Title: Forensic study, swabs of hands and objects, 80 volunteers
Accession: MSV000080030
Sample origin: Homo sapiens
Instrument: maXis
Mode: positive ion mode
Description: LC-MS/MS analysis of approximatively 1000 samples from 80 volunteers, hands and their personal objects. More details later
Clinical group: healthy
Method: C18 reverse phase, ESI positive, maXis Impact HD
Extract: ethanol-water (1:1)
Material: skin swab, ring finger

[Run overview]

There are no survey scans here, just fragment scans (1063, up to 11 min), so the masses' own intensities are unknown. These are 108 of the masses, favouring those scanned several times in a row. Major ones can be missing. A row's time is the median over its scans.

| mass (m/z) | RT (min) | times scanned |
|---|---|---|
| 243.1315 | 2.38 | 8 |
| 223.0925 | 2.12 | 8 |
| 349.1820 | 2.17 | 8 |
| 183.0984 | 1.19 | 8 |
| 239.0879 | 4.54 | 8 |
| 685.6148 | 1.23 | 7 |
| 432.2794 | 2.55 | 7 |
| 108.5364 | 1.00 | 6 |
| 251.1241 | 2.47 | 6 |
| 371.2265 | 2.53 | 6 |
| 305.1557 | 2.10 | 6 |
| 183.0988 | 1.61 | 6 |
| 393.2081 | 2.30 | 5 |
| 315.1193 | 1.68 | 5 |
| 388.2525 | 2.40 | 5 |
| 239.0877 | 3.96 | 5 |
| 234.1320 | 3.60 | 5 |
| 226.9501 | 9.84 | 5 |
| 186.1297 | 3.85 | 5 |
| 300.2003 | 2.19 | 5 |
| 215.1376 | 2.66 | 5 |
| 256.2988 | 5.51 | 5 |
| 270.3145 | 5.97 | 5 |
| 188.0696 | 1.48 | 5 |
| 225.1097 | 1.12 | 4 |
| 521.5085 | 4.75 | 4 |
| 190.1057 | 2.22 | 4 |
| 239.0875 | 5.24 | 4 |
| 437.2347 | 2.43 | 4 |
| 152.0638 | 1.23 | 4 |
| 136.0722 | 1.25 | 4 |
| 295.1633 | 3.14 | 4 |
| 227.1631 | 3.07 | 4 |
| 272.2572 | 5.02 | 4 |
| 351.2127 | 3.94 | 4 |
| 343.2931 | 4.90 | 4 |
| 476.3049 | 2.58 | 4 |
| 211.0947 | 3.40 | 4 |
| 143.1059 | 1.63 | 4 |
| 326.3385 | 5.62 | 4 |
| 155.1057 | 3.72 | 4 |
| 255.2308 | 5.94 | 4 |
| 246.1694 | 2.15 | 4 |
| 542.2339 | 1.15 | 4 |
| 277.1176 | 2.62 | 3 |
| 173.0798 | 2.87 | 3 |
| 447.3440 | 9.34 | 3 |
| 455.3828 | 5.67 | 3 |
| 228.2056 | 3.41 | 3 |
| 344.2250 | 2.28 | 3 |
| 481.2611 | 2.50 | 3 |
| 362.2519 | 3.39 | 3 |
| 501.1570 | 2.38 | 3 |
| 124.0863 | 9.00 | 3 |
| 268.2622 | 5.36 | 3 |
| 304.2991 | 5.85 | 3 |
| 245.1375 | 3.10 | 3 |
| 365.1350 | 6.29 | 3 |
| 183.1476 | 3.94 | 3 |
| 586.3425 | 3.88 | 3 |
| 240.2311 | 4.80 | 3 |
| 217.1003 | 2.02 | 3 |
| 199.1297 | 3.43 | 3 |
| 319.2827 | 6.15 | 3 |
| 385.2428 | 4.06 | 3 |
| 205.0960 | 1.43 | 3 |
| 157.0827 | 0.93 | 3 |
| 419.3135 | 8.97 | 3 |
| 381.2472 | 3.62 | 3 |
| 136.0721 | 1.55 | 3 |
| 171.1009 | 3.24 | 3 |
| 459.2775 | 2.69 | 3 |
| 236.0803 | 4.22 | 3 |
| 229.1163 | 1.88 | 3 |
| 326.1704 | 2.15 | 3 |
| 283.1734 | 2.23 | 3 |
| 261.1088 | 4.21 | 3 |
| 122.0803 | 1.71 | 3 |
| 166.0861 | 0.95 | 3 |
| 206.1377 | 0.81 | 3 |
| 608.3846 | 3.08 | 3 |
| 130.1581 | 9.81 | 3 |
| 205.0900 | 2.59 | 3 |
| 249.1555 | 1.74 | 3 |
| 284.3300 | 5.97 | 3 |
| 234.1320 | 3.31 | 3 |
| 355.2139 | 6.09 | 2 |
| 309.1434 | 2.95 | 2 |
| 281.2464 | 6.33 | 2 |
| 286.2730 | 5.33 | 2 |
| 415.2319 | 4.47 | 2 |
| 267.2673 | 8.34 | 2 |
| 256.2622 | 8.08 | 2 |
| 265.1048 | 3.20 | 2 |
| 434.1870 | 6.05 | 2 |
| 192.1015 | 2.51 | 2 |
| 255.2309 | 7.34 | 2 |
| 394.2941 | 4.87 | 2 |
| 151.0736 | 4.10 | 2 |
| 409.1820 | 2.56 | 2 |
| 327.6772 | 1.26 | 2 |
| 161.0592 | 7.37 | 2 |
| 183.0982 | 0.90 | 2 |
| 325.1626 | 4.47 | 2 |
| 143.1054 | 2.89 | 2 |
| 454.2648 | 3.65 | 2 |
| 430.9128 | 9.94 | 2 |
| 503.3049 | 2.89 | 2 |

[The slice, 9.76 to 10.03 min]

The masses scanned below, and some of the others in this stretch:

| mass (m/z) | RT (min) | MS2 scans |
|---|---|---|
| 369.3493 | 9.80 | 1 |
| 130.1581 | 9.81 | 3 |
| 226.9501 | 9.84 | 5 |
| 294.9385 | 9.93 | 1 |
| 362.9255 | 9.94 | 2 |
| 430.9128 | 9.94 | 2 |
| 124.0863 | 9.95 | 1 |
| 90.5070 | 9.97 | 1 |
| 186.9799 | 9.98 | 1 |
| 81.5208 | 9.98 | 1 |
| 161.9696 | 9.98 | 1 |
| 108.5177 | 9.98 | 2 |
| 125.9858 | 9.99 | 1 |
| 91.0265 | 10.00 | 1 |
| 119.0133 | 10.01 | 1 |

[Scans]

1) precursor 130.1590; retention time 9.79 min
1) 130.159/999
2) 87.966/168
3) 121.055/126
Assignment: Best ion formula, uncertain: C8H20N+. This scan alone may not settle the call.

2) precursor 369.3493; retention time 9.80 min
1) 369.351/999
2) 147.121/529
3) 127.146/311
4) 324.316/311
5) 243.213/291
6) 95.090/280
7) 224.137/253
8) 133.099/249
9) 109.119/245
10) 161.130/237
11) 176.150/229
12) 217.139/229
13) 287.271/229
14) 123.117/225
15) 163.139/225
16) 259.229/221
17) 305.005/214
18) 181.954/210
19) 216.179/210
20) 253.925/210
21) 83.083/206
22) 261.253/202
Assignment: Best ion formula, uncertain: C27H45+. This scan alone may not settle the call. Some main peaks are unassigned, so the spectrum may be mixed.

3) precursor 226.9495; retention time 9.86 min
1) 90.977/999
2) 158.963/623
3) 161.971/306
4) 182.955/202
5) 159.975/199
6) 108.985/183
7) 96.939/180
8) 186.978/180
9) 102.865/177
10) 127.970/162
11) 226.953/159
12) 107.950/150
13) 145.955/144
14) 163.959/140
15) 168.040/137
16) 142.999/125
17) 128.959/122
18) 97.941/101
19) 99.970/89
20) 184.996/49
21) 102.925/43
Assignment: Reads as salt cluster ion. This scan alone may not settle the call. (p = 0.95)

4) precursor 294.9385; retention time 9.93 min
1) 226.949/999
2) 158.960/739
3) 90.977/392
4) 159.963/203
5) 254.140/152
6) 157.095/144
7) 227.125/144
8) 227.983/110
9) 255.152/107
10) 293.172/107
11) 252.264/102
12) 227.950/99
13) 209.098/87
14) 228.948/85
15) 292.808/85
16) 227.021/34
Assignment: Reads as salt cluster ion. (p = 0.80)

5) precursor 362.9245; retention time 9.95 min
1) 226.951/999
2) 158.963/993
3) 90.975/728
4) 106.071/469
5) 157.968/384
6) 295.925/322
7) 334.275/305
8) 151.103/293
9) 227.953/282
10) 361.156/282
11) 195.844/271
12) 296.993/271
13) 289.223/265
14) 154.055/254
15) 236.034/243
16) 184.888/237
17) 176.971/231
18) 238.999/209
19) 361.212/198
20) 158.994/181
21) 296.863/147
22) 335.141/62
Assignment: Reads as salt cluster ion. This scan alone may not settle the call. (p = 0.78)

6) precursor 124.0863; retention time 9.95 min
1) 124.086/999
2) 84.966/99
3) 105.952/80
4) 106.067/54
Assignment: Best ion formula, uncertain: C6H10N3+.

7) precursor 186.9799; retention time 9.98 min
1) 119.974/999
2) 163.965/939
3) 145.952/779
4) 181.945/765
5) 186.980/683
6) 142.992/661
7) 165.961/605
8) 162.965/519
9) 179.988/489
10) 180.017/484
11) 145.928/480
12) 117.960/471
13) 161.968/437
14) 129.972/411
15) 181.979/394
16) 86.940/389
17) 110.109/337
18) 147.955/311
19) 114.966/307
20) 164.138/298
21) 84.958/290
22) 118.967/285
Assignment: Not annotated.

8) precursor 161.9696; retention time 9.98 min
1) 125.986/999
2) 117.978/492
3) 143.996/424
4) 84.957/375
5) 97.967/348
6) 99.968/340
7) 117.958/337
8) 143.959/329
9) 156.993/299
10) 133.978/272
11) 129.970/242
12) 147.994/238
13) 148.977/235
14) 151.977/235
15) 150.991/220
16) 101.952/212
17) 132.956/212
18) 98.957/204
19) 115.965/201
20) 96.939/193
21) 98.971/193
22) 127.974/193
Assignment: Precursor loses H2O to 143.959, CH2O2 to 115.965.

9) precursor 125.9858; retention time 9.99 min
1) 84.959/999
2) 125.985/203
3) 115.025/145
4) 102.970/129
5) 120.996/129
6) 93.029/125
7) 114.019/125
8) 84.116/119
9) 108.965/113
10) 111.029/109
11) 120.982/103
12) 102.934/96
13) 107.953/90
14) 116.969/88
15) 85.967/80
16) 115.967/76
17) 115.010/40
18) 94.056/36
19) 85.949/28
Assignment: Reads as inorganic or metal-containing ion. (p = 0.80)

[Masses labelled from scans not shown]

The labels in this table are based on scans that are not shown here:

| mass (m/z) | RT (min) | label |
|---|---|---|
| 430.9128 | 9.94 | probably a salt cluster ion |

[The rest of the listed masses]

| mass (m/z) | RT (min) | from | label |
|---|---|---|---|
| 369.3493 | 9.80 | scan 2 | tentatively C27H45+ (the spectrum may be mixed) |
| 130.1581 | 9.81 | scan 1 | tentatively C8H20N+ |
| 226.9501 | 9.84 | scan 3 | probably a salt cluster ion |
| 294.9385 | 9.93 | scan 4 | probably a salt cluster ion |
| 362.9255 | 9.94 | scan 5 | probably a salt cluster ion |
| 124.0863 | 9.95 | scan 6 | tentatively C6H10N3+ |
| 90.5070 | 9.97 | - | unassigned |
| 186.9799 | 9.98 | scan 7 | unassigned |
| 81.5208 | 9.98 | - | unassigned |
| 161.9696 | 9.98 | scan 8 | unassigned |
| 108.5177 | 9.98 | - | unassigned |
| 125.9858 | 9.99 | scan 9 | probably an inorganic or metal-containing ion |
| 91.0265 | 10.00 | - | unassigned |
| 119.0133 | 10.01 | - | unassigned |